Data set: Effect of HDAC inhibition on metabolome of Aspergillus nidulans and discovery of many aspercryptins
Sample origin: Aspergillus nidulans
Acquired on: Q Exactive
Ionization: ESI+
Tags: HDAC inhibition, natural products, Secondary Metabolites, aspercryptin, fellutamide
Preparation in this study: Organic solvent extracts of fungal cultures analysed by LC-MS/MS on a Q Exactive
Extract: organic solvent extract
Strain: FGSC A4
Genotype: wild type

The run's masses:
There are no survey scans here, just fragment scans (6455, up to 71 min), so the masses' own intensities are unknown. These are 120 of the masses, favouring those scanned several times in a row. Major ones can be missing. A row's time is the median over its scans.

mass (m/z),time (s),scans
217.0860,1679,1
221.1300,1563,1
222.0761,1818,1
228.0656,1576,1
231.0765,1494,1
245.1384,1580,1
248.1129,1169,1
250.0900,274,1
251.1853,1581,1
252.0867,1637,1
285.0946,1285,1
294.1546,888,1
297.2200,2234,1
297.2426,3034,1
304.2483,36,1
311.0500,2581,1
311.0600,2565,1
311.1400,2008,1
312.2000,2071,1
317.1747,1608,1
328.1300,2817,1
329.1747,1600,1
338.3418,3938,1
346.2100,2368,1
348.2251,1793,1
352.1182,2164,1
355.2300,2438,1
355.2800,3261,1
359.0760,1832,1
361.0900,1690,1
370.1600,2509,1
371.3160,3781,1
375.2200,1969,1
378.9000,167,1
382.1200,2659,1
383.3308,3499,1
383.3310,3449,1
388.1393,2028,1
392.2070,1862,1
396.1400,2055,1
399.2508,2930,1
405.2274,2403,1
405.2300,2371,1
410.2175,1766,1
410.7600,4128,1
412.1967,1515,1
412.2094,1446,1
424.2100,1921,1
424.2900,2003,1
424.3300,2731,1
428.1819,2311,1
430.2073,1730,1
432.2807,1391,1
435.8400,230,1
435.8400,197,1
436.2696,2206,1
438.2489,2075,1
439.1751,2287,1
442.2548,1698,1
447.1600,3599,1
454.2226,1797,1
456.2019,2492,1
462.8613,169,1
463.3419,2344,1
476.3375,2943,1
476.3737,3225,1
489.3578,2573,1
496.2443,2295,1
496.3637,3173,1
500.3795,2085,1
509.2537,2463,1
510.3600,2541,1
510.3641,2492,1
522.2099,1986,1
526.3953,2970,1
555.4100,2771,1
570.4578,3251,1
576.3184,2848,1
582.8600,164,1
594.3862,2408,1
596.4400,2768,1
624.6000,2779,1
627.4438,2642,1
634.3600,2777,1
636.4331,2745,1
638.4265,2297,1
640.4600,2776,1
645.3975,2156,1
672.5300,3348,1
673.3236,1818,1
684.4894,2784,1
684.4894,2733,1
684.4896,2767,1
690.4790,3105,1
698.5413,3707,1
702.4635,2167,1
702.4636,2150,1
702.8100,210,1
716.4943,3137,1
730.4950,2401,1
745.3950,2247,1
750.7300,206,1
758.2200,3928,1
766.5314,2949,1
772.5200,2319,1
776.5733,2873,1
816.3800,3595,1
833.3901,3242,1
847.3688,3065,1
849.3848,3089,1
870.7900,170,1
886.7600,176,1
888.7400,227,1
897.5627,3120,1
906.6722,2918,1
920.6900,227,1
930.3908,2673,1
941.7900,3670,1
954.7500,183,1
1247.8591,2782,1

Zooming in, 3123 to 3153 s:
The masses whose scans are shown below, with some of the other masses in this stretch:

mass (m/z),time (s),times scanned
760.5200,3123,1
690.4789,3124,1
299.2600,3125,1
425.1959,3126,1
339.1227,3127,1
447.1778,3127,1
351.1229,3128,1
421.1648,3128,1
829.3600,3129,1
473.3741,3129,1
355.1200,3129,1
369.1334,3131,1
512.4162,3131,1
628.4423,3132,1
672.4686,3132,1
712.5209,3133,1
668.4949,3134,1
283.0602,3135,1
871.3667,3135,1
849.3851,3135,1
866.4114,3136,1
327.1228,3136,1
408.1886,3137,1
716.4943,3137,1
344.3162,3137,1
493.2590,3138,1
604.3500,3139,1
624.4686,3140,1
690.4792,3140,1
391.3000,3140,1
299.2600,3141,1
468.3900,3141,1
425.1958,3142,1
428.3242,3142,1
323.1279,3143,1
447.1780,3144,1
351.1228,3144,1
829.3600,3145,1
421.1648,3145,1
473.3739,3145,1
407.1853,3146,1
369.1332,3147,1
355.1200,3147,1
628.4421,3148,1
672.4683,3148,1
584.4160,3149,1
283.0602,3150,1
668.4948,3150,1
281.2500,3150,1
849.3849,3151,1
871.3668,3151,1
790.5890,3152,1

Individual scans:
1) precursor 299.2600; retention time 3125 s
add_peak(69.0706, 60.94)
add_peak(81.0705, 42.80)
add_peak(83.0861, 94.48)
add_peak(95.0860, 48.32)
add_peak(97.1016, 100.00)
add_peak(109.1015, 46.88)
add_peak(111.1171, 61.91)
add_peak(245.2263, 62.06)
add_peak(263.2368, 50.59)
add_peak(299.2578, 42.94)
Ion C18H35O3+, likely [M+H]+ of C18H34O3; structure open.
Chance of each structure for C18H34O3 [M+H]+:
FA 18:1+1O, CCCCCCCCC1OC1CCCCCCCC(=O)O (0.21)
10-Oxooctadecanoic acid, CCCCCCCCC(=O)CCCCCCCCC(=O)O (0.05)
12-Oxooctadecanoic acid, CCCCCCC(=O)CCCCCCCCCCC(=O)O (0.04)
not listed (0.70)
Annotated peaks:
299.2578: precursor
263.2368: C18H31O+
245.2263: C18H29+
111.1171: C8H15+
109.1015: C8H13+
97.1016: C7H13+
95.0860: C7H11+
83.0861: C6H11+
81.0705: C6H9+
69.0706: C5H9+

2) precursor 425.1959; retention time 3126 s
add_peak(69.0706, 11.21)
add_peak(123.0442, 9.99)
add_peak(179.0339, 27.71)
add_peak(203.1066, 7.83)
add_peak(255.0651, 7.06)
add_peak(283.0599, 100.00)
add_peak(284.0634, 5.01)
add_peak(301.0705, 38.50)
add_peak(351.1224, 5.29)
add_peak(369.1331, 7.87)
Ion formula C25H29O6+; adduct and structure open.
Annotated peaks:
369.1331: C21H21O6+
351.1224: C21H19O5+
301.0705: C16H13O6+
283.0599: C16H11O5+
255.0651: C15H11O4+
203.1066: C13H15O2+
179.0339: C9H7O4+
123.0442: C7H7O2+
69.0706: C5H9+

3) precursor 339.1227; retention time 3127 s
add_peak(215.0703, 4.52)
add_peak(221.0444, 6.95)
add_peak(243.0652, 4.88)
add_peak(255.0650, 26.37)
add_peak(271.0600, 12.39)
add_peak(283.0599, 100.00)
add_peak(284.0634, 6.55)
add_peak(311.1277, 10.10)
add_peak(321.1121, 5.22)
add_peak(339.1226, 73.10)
Ion formula C20H19O5+; adduct and structure open.
Annotated peaks:
339.1226: precursor
321.1121: C20H17O4+
311.1277: C19H19O4+
283.0599: C16H11O5+
271.0600: C15H11O5+
255.0650: C15H11O4+
243.0652: C14H11O4+
221.0444: C11H9O5+
215.0703: C13H11O3+

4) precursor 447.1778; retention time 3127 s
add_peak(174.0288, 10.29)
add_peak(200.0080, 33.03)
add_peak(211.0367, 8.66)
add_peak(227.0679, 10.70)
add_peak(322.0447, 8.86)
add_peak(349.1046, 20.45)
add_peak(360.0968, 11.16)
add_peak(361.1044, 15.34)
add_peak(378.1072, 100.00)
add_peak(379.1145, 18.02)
[M+Na]+ of C25H28O6; a weak lead is arugosin A (hydroxy-aldehyde form), CC(C)=CCOc1c(C)cc(O)c(C(=O)c2c(O)ccc(CC=C(C)C)c2O)c1C=O or something close to it.
Chance of each structure for C25H28O6 [M+Na]+:
arugosin A (hydroxy-aldehyde form), CC(C)=CCOc1c(C)cc(O)c(C(=O)c2c(O)ccc(CC=C(C)C)c2O)c1C=O (0.41)
arugosin A (lactol form), CC(C)=CCOc1c(C)cc(O)c2c1C(O)Oc1ccc(CC=C(C)C)c(O)c1C2=O (0.03)
arugosin B, CC(C)=CCOc1c(C)cc(O)c2c1C(O)Oc1c(CC=C(C)C)ccc(O)c1C2=O (0.03)
Varioxiranol I, CC(C)=CCOc1c(C)cc(O)c2c1C(O)c1c(O)ccc(CC=C(C)C)c1OC2=O (0.03)
not listed (0.50)
Annotated peaks:
379.1145: C20H20NaO6+
378.1072: C20H19NaO6+•
361.1044: C20H18NaO5+
360.0968: C20H17NaO5+•
349.1046: C19H18NaO5+
227.0679: C12H12NaO3+
211.0367: C11H8NaO3+
200.0080: C9H5NaO4+•
174.0288: C8H7NaO3+•

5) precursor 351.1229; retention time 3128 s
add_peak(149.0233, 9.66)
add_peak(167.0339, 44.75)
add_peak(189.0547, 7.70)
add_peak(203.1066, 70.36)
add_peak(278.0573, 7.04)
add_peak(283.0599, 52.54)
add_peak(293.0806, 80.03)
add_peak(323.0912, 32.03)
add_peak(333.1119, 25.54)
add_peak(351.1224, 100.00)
Ion formula C21H19O5+; adduct and structure open.
Annotated peaks:
351.1224: precursor
333.1119: C21H17O4+
323.0912: C19H15O5+
293.0806: C18H13O4+
283.0599: C16H11O5+
203.1066: C13H15O2+
189.0547: C11H9O3+
167.0339: C8H7O4+
149.0233: C8H5O3+

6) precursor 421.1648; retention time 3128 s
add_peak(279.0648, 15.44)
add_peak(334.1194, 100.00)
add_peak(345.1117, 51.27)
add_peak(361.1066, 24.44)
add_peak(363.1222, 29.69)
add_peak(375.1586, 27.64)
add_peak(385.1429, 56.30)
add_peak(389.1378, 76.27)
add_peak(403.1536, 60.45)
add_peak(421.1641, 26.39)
Ion C25H25O6+, likely [M+H]+ of C25H24O6; structure open.
Annotated peaks:
421.1641: precursor
403.1536: C25H23O5+
389.1378: C24H21O5+
385.1429: C25H21O4+
375.1586: C24H23O4+
363.1222: C22H19O5+
361.1066: C22H17O5+
345.1117: C22H17O4+
334.1194: C21H18O4+•
279.0648: C17H11O4+

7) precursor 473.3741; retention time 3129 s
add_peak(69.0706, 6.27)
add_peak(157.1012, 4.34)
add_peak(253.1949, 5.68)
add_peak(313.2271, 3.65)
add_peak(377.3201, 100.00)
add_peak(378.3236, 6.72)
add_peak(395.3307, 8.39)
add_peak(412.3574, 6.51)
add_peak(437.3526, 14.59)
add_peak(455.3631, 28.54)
Ion formula C29H49N2O3+; adduct and structure open.
Annotated peaks:
455.3631: C29H47N2O2+
437.3526: C29H45N2O+
412.3574: C28H46NO+
395.3307: C28H43O+
377.3201: C28H41+
253.1949: C19H25+
157.1012: C12H13+
69.0706: C5H9+

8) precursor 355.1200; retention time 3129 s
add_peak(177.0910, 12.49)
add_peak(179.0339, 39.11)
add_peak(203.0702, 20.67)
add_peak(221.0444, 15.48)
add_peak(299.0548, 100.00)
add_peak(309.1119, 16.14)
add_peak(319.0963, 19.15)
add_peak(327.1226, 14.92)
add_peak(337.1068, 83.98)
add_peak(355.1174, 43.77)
Likely metal adduct ion.

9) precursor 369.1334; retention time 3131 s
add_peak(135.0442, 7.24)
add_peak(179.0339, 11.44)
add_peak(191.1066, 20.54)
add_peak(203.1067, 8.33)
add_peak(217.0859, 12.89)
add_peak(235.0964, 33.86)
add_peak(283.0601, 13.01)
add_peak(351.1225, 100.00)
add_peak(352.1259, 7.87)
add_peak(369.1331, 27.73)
Ion formula C21H21O6+; adduct and structure open.
Annotated peaks:
369.1331: precursor
351.1225: C21H19O5+
283.0601: C16H11O5+
235.0964: C13H15O4+
217.0859: C13H13O3+
203.1067: C13H15O2+
191.1066: C12H15O2+
179.0339: C9H7O4+
135.0442: C8H7O2+

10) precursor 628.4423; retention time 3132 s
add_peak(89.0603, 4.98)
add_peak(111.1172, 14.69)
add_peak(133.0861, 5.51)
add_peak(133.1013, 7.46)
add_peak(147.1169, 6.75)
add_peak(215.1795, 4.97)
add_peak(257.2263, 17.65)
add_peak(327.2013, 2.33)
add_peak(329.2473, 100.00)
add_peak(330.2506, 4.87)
Ion C34H62NO9+, likely [M+NH4]+ of C34H58O9; structure open.
Annotated peaks:
329.2473: C22H33O2+
257.2263: C19H29+
215.1795: C16H23+
147.1169: C11H15+
133.1013: C10H13+
111.1172: C8H15+

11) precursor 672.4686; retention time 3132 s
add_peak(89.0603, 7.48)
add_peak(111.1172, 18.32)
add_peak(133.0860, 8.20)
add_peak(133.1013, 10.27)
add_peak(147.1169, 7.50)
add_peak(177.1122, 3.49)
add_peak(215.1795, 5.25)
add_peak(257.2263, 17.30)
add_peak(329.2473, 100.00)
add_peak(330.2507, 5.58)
Best ion formula, uncertain: C36H66NO10+.
Annotated peaks:
329.2473: C22H33O2+
257.2263: C19H29+
215.1795: C16H23+
147.1169: C11H15+
133.1013: C10H13+
111.1172: C8H15+

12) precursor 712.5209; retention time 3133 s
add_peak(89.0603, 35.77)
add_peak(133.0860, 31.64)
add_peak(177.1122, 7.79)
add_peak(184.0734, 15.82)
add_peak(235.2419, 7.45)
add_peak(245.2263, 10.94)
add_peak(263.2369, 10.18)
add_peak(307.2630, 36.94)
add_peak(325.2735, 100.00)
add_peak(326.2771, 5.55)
Ion C36H74NO12+, likely [M+NH4]+ of C36H70O12; structure open.
Annotated peaks:
325.2735: C20H37O3+
307.2630: C20H35O2+
263.2369: C18H31O+
245.2263: C18H29+
235.2419: C17H31+
177.1122: C8H17O4+
133.0860: C6H13O3+
89.0603: C4H9O2+

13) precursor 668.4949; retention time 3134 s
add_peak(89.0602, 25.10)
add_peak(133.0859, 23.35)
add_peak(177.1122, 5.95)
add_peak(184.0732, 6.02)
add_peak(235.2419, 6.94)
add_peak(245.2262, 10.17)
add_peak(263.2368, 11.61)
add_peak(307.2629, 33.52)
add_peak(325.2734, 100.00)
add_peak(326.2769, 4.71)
Ion C34H70NO11+, likely [M+NH4]+ of C34H66O11; structure open.
Annotated peaks:
325.2734: C20H37O3+
307.2629: C20H35O2+
263.2368: C18H31O+
245.2262: C18H29+
235.2419: C17H31+
177.1122: C8H17O4+
133.0859: C6H13O3+
89.0602: C4H9O2+

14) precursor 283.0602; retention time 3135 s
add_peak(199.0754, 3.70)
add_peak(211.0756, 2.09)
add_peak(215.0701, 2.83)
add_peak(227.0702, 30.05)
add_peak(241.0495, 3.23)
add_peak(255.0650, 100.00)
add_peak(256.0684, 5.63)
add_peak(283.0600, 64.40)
Ion formula C16H11O5+; adduct and structure open.
Annotated peaks:
283.0600: precursor
255.0650: C15H11O4+
227.0702: C14H11O3+

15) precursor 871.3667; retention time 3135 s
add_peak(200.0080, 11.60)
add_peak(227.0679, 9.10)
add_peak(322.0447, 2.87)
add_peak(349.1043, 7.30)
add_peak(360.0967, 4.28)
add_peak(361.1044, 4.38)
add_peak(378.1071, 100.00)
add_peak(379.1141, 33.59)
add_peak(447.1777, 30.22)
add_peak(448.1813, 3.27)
Ion formula C50H56NaO12+; adduct and structure open.
Chance of each structure for C25H28O6 [2M+Na]+:
arugosin A (hydroxy-aldehyde form), CC(C)=CCOc1c(C)cc(O)c(C(=O)c2c(O)ccc(CC=C(C)C)c2O)c1C=O (0.18)
arugosin A (lactol form), CC(C)=CCOc1c(C)cc(O)c2c1C(O)Oc1ccc(CC=C(C)C)c(O)c1C2=O (0.07)
arugosin B, CC(C)=CCOc1c(C)cc(O)c2c1C(O)Oc1c(CC=C(C)C)ccc(O)c1C2=O (0.05)
not listed (0.70)
Annotated peaks:
379.1141: C29H15O+
378.1071: C20H19NaO6+•
361.1044: C20H18NaO5+
349.1043: C19H18NaO5+
227.0679: C12H12NaO3+
200.0080: C9H5NaO4+•

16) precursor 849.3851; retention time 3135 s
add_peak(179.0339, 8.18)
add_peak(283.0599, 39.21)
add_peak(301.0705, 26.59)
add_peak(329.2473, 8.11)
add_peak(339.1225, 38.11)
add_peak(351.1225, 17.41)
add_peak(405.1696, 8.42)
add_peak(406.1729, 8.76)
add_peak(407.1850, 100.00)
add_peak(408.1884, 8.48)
Best ion formula, uncertain: C50H57O12+.
Annotated peaks:
407.1850: C25H27O5+
405.1696: C25H25O5+
351.1225: C21H19O5+
339.1225: C20H19O5+
329.2473: C22H33O2+
301.0705: C16H13O6+
283.0599: C16H11O5+
179.0339: C9H7O4+

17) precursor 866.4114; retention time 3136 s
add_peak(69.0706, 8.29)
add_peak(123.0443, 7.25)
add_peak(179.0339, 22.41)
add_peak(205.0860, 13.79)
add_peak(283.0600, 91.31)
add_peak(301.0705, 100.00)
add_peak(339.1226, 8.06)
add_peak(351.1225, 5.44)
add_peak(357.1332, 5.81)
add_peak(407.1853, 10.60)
Best ion formula, uncertain: C50H60NO12+.
Annotated peaks:
407.1853: C25H27O5+
357.1332: C20H21O6+
351.1225: C21H19O5+
339.1226: C20H19O5+
301.0705: C16H13O6+
283.0600: C16H11O5+
205.0860: C12H13O3+
179.0339: C9H7O4+
123.0443: C7H7O2+
69.0706: C5H9+

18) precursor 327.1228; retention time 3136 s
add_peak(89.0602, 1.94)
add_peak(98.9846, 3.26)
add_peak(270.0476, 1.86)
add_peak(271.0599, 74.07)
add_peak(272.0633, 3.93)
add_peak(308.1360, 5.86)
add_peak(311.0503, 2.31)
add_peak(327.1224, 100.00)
Ion C19H19O5+, likely [M+H]+ of C19H18O5; structure open. Likely class: Benzopyrans.
Annotated peaks:
327.1224: precursor
271.0599: C15H11O5+

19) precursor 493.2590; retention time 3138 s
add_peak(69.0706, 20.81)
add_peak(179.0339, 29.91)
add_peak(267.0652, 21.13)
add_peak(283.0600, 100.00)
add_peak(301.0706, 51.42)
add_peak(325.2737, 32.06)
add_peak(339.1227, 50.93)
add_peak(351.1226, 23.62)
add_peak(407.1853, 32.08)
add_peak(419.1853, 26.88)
Ion C30H37O6+, likely [M+H]+ of C30H36O6; structure open.
Chance of each structure for C30H36O6 [M+H]+:
Arugosin G, CC(C)=CCOc1c(C)cc(O)c2c1C(O)Oc1c(CC=C(C)C)cc(CC=C(C)C)c(O)c1C2=O (0.10)
not listed (0.90)
Annotated peaks:
419.1853: C26H27O5+
407.1853: C25H27O5+
351.1226: C21H19O5+
339.1227: C20H19O5+
301.0706: C16H13O6+
283.0600: C16H11O5+
267.0652: C16H11O4+
179.0339: C9H7O4+
69.0706: C5H9+

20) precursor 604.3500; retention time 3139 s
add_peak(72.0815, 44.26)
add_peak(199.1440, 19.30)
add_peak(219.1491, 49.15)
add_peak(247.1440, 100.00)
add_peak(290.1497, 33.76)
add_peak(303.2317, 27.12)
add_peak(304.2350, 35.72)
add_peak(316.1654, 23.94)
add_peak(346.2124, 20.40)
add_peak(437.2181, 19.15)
[M+H]+ of C34H45N5O5; a weak lead is Nidulanin A, C=CC(C)(C)Nc1ccccc1C(=O)CC1NC(=O)C(C(C)C)NC(=O)C(C(C)C)NC(=O)C(Cc2ccccc2)NC1=O or something close to it.
Chance of each structure for C34H45N5O5 [M+H]+:
Nidulanin A, C=CC(C)(C)Nc1ccccc1C(=O)CC1NC(=O)C(C(C)C)NC(=O)C(C(C)C)NC(=O)C(Cc2ccccc2)NC1=O (0.39)
C=CC(C)(C)Nc1ccccc1C(=O)CC1NC(=O)C(Cc2ccccc2)NC(=O)C(C(C)C)NC(=O)C(C(C)C)NC1=O (0.16)
not listed (0.45)
Annotated peaks:
437.2181: C24H29N4O4+
346.2124: C19H28N3O3+
316.1654: C17H22N3O3+
304.2350: C13H30N5O3+
303.2317: C20H31O2+
290.1497: C15H20N3O3+
247.1440: C14H19N2O2+
219.1491: C13H19N2O+
199.1440: C10H19N2O2+
72.0815: C4H10N+

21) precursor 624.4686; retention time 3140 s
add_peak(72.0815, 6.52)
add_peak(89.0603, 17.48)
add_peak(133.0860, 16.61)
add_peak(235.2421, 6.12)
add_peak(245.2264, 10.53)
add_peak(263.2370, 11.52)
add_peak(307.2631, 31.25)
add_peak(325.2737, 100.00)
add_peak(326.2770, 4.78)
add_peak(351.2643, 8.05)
Ion C32H66NO10+, likely [M+NH4]+ of C32H62O10; structure open.
Annotated peaks:
325.2737: C20H37O3+
307.2631: C20H35O2+
263.2370: C18H31O+
245.2264: C18H29+
235.2421: C17H31+
133.0860: C6H13O3+
89.0603: C4H9O2+

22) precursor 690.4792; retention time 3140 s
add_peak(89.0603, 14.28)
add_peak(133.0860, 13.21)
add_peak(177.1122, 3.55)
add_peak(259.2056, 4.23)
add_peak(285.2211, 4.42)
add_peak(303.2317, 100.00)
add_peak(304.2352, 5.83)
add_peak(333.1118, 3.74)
Best ion formula, uncertain: C34H69NNaO11+. This ion alone may not settle the call.
Annotated peaks:
259.2056: C18H27O+
133.0860: C6H13O3+
89.0603: C4H9O2+

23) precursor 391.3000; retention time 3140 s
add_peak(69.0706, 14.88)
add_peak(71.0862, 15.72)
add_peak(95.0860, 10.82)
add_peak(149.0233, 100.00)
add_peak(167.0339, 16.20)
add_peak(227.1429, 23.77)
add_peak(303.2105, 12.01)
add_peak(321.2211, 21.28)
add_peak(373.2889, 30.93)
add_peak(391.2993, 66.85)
Best ion formula, uncertain: C28H39O+. This ion alone may not settle the call.
Annotated peaks:
391.2993: precursor
373.2889: C28H37+
321.2211: C23H29O+
303.2105: C23H27+
227.1429: C16H19O+
95.0860: C7H11+
71.0862: C5H11+
69.0706: C5H9+

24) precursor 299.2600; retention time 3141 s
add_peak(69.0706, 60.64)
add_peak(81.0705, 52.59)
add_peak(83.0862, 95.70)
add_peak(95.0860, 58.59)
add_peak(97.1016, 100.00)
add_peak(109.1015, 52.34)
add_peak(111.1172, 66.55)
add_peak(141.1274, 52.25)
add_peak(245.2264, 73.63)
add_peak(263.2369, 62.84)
Ion formula C18H35O3+; adduct and structure open.
Annotated peaks:
263.2369: C18H31O+
245.2264: C18H29+
141.1274: C9H17O+
111.1172: C8H15+
109.1015: C8H13+
97.1016: C7H13+
95.0860: C7H11+
83.0862: C6H11+
81.0705: C6H9+
69.0706: C5H9+

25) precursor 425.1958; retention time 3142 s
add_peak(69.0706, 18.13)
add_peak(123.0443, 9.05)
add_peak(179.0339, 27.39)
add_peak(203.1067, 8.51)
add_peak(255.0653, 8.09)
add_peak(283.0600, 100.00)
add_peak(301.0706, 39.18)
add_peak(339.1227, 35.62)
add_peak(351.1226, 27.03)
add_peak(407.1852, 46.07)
Ion formula C25H29O6+; adduct and structure open.
Annotated peaks:
407.1852: C25H27O5+
351.1226: C21H19O5+
339.1227: C20H19O5+
301.0706: C16H13O6+
283.0600: C16H11O5+
255.0653: C15H11O4+
203.1067: C13H15O2+
179.0339: C9H7O4+
123.0443: C7H7O2+
69.0706: C5H9+

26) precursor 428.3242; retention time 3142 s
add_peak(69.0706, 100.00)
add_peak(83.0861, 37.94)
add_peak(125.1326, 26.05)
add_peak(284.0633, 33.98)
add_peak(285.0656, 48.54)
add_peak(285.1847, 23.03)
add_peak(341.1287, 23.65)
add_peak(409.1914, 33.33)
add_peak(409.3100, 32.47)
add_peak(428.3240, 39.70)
Best ion formula, uncertain: C28H43O3+. The selected precursor is its M+1 isotope peak.

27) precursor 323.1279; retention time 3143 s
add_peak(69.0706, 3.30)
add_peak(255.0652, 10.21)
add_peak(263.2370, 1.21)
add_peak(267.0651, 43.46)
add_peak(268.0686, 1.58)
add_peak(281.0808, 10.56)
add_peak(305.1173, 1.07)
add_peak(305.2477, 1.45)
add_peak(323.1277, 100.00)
Best ion formula, uncertain: C20H19O4+.
Annotated peaks:
323.1277: precursor
281.0808: C17H13O4+
267.0651: C16H11O4+
255.0652: C15H11O4+
69.0706: C5H9+

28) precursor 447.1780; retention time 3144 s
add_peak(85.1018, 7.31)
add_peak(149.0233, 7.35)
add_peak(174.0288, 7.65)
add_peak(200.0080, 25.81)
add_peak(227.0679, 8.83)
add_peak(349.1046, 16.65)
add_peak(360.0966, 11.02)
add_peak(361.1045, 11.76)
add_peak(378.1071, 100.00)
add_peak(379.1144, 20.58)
[M+Na]+ of C25H28O6; a weak lead is arugosin A (hydroxy-aldehyde form), CC(C)=CCOc1c(C)cc(O)c(C(=O)c2c(O)ccc(CC=C(C)C)c2O)c1C=O or something close to it.
Chance of each structure for C25H28O6 [M+Na]+:
arugosin A (hydroxy-aldehyde form), CC(C)=CCOc1c(C)cc(O)c(C(=O)c2c(O)ccc(CC=C(C)C)c2O)c1C=O (0.41)
arugosin A (lactol form), CC(C)=CCOc1c(C)cc(O)c2c1C(O)Oc1ccc(CC=C(C)C)c(O)c1C2=O (0.03)
arugosin B, CC(C)=CCOc1c(C)cc(O)c2c1C(O)Oc1c(CC=C(C)C)ccc(O)c1C2=O (0.03)
Varioxiranol I, CC(C)=CCOc1c(C)cc(O)c2c1C(O)c1c(O)ccc(CC=C(C)C)c1OC2=O (0.03)
not listed (0.50)
Annotated peaks:
379.1144: C20H20NaO6+
378.1071: C20H19NaO6+•
361.1045: C20H18NaO5+
360.0966: C20H17NaO5+•
349.1046: C19H18NaO5+
227.0679: C12H12NaO3+
200.0080: C9H5NaO4+•
149.0233: C8H5O3+
85.1018: C6H13+

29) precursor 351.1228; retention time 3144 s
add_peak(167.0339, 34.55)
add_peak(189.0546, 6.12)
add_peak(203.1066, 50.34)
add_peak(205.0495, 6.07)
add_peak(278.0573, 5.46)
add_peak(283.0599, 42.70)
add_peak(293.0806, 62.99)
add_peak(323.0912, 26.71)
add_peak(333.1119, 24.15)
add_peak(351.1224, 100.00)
Ion formula C21H19O5+; adduct and structure open.
Annotated peaks:
351.1224: precursor
333.1119: C21H17O4+
323.0912: C19H15O5+
293.0806: C18H13O4+
283.0599: C16H11O5+
205.0495: C11H9O4+
203.1066: C13H15O2+
189.0546: C11H9O3+
167.0339: C8H7O4+

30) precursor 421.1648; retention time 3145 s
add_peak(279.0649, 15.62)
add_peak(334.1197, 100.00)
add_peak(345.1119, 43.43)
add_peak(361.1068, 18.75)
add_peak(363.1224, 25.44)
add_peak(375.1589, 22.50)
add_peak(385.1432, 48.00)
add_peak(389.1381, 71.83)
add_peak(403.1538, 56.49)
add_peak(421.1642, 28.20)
Ion formula C25H25O6+; adduct and structure open.
Annotated peaks:
421.1642: precursor
403.1538: C25H23O5+
389.1381: C24H21O5+
385.1432: C25H21O4+
375.1589: C24H23O4+
363.1224: C22H19O5+
361.1068: C22H17O5+
345.1119: C22H17O4+
334.1197: C21H18O4+•
279.0649: C17H11O4+

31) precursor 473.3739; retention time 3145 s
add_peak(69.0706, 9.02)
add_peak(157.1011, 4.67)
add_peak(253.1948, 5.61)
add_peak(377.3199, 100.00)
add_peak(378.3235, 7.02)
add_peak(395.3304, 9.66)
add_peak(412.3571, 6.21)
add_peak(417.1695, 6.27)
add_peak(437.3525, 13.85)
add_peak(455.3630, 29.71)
Ion formula C29H49N2O3+; adduct and structure open. Likely class: Steroids and steroid derivatives.
Annotated peaks:
455.3630: C29H47N2O2+
437.3525: C29H45N2O+
412.3571: C28H46NO+
395.3304: C28H43O+
377.3199: C28H41+
253.1948: C19H25+
157.1011: C12H13+
69.0706: C5H9+

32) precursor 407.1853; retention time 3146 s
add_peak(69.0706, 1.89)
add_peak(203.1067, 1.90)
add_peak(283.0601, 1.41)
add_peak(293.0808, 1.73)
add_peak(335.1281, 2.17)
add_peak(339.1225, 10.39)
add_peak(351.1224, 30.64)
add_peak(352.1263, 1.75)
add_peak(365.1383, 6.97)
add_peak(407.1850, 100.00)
Ion C25H27O5+, likely [M+H]+ of C25H26O5; structure open.
Annotated peaks:
407.1850: precursor
365.1383: C22H21O5+
351.1224: C21H19O5+
339.1225: C20H19O5+
335.1281: C21H19O4+
293.0808: C18H13O4+
283.0601: C16H11O5+
203.1067: C13H15O2+
69.0706: C5H9+

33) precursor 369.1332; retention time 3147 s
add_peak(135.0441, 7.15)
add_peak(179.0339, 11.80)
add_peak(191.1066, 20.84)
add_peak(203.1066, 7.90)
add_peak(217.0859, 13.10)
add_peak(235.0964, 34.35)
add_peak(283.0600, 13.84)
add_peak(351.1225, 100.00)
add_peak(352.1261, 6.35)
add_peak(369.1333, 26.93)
Ion formula C21H21O6+; adduct and structure open.
Annotated peaks:
369.1333: precursor
351.1225: C21H19O5+
283.0600: C16H11O5+
235.0964: C13H15O4+
217.0859: C13H13O3+
203.1066: C13H15O2+
191.1066: C12H15O2+
179.0339: C9H7O4+
135.0441: C8H7O2+

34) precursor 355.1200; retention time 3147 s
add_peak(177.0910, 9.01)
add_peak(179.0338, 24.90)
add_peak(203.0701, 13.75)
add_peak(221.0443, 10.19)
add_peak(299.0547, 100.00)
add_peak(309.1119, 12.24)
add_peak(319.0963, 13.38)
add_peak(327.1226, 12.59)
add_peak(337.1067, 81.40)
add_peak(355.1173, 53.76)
Likely metal adduct ion.

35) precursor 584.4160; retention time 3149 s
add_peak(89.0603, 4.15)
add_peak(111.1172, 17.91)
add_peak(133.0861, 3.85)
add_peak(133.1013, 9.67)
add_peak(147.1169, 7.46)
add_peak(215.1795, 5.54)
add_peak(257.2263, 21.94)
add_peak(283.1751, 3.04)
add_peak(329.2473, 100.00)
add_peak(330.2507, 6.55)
Best ion formula, uncertain: C32H58NO8+. Some main peaks are unassigned, so the spectrum may be mixed.

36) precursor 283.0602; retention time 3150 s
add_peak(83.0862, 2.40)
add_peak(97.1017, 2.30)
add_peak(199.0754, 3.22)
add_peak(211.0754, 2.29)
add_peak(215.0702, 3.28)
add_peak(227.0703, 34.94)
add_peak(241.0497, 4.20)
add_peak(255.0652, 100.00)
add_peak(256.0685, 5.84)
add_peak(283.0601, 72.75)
Ion formula C16H11O5+; adduct and structure open.
Annotated peaks:
283.0601: precursor
255.0652: C15H11O4+
241.0497: C14H9O4+
227.0703: C14H11O3+

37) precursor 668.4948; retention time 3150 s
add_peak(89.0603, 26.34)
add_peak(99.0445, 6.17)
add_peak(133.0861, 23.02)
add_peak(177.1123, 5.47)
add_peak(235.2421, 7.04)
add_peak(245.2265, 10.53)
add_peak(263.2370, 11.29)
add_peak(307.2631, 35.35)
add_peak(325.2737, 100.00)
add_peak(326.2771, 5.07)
Ion C34H70NO11+, likely [M+NH4]+ of C34H66O11; structure open.
Annotated peaks:
325.2737: C20H37O3+
307.2631: C20H35O2+
263.2370: C18H31O+
245.2265: C18H29+
235.2421: C17H31+
177.1123: C8H17O4+
133.0861: C6H13O3+
99.0445: C5H7O2+
89.0603: C4H9O2+

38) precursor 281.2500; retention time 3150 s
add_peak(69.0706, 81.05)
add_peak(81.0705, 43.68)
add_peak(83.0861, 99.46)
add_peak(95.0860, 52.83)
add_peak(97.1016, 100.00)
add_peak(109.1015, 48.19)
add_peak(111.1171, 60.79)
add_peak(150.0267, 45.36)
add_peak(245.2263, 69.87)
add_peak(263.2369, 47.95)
By mass alone: 83.0861 C6H11+, 81.0705 C6H9+, 69.0706 C5H9+.

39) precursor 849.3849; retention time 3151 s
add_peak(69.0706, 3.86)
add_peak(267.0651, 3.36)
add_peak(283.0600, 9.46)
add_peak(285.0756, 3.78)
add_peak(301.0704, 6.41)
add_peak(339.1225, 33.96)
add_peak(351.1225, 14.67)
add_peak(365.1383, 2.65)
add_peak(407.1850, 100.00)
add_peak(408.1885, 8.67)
Best ion formula, uncertain: C50H57O12+.
Annotated peaks:
407.1850: C25H27O5+
351.1225: C21H19O5+
339.1225: C20H19O5+
301.0704: C16H13O6+
283.0600: C16H11O5+

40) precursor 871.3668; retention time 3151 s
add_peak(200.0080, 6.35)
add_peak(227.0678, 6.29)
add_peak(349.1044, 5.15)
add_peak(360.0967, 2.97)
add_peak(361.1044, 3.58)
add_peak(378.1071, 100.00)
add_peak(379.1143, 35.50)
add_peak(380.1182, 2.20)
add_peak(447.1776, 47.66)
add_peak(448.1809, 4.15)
Ion formula C50H56NaO12+; adduct and structure open.
Chance of each structure for C25H28O6 [2M+Na]+:
arugosin A (hydroxy-aldehyde form), CC(C)=CCOc1c(C)cc(O)c(C(=O)c2c(O)ccc(CC=C(C)C)c2O)c1C=O (0.18)
arugosin A (lactol form), CC(C)=CCOc1c(C)cc(O)c2c1C(O)Oc1ccc(CC=C(C)C)c(O)c1C2=O (0.07)
arugosin B, CC(C)=CCOc1c(C)cc(O)c2c1C(O)Oc1c(CC=C(C)C)ccc(O)c1C2=O (0.05)
not listed (0.70)
Annotated peaks:
378.1071: C20H19NaO6+•
349.1044: C19H18NaO5+
227.0678: C12H12NaO3+

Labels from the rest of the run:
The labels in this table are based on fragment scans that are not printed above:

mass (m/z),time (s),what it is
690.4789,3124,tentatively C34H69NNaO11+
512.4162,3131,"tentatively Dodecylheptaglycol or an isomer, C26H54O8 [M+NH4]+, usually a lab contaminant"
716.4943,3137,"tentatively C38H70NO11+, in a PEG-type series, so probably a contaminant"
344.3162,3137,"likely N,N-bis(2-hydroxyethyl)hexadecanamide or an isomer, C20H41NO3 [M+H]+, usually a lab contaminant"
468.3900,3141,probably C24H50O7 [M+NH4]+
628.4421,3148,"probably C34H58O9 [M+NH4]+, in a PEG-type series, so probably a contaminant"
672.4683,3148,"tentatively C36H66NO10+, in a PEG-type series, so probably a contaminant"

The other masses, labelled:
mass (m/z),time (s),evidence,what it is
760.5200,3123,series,"probably a PEG-type polymer or detergent, one of a series 44.026 Da apart in neutral mass"
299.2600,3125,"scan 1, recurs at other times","probably C18H34O3 [M+H]+ (perhaps background, or a peak's tail)"
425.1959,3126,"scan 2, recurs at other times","C25H29O6+ (perhaps background, or a peak's tail)"
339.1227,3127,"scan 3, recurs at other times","C20H19O5+ (perhaps background, or a peak's tail)"
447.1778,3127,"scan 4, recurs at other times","tentatively arugosin A (hydroxy-aldehyde form) or an isomer, C25H28O6 [M+Na]+ (perhaps background, or a peak's tail)"
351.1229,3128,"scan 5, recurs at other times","C21H19O5+ (perhaps background, or a peak's tail)"
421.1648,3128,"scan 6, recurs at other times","probably C25H24O6 [M+H]+ (perhaps background, or a peak's tail)"
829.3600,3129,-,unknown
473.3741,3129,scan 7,C29H49N2O3+
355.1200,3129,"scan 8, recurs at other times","probably a metal adduct ion (perhaps background, or a peak's tail)"
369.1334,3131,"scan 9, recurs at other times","C21H21O6+ (perhaps background, or a peak's tail)"
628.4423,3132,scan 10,"probably C34H58O9 [M+NH4]+, in a PEG-type series, so probably a contaminant"
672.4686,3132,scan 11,"tentatively C36H66NO10+, in a PEG-type series, so probably a contaminant"
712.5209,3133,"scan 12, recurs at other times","probably C36H70O12 [M+NH4]+ (perhaps background, or a peak's tail)"
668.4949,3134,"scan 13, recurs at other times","probably C34H66O11 [M+NH4]+ (perhaps background, or a peak's tail)"
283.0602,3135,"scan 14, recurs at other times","C16H11O5+ (perhaps background, or a peak's tail)"
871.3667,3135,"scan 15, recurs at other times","C50H56NaO12+ (perhaps background, or a peak's tail)"
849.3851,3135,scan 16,tentatively C50H57O12+
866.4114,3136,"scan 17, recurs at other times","tentatively C50H60NO12+ (perhaps background, or a peak's tail)"
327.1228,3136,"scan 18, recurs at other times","probably C19H18O5 [M+H]+ (perhaps background, or a peak's tail)"
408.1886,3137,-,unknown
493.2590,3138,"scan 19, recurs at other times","probably C30H36O6 [M+H]+ (perhaps background, or a peak's tail)"
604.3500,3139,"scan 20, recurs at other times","tentatively Nidulanin A or an isomer, C34H45N5O5 [M+H]+ (perhaps background, or a peak's tail)"
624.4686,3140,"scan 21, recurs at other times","probably C32H62O10 [M+NH4]+ (perhaps background, or a peak's tail)"
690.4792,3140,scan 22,tentatively C34H69NNaO11+
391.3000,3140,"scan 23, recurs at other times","tentatively C28H39O+ (perhaps background, or a peak's tail)"
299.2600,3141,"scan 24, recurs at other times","C18H35O3+ (perhaps background, or a peak's tail)"
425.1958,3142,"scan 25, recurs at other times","C25H29O6+ (perhaps background, or a peak's tail)"
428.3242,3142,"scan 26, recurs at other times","perhaps an isotope peak of C28H43O3+ (perhaps background, or a peak's tail)"
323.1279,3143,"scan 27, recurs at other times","tentatively C20H19O4+ (perhaps background, or a peak's tail)"
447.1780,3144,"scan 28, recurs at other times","tentatively arugosin A (hydroxy-aldehyde form) or an isomer, C25H28O6 [M+Na]+ (perhaps background, or a peak's tail)"
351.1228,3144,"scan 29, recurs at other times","C21H19O5+ (perhaps background, or a peak's tail)"
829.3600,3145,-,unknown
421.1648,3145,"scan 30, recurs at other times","C25H25O6+ (perhaps background, or a peak's tail)"
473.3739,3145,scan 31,C29H49N2O3+
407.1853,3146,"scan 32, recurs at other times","probably C25H26O5 [M+H]+ (perhaps background, or a peak's tail)"
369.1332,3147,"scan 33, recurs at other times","C21H21O6+ (perhaps background, or a peak's tail)"
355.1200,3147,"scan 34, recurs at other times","probably a metal adduct ion (perhaps background, or a peak's tail)"
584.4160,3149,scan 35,tentatively C32H58NO8+ (the spectrum may be mixed)
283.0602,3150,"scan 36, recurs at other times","C16H11O5+ (perhaps background, or a peak's tail)"
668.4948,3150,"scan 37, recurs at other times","probably C34H66O11 [M+NH4]+ (perhaps background, or a peak's tail)"
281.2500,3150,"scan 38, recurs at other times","unknown (perhaps background, or a peak's tail)"
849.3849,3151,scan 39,tentatively C50H57O12+
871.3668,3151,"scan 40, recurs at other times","C50H56NaO12+ (perhaps background, or a peak's tail)"
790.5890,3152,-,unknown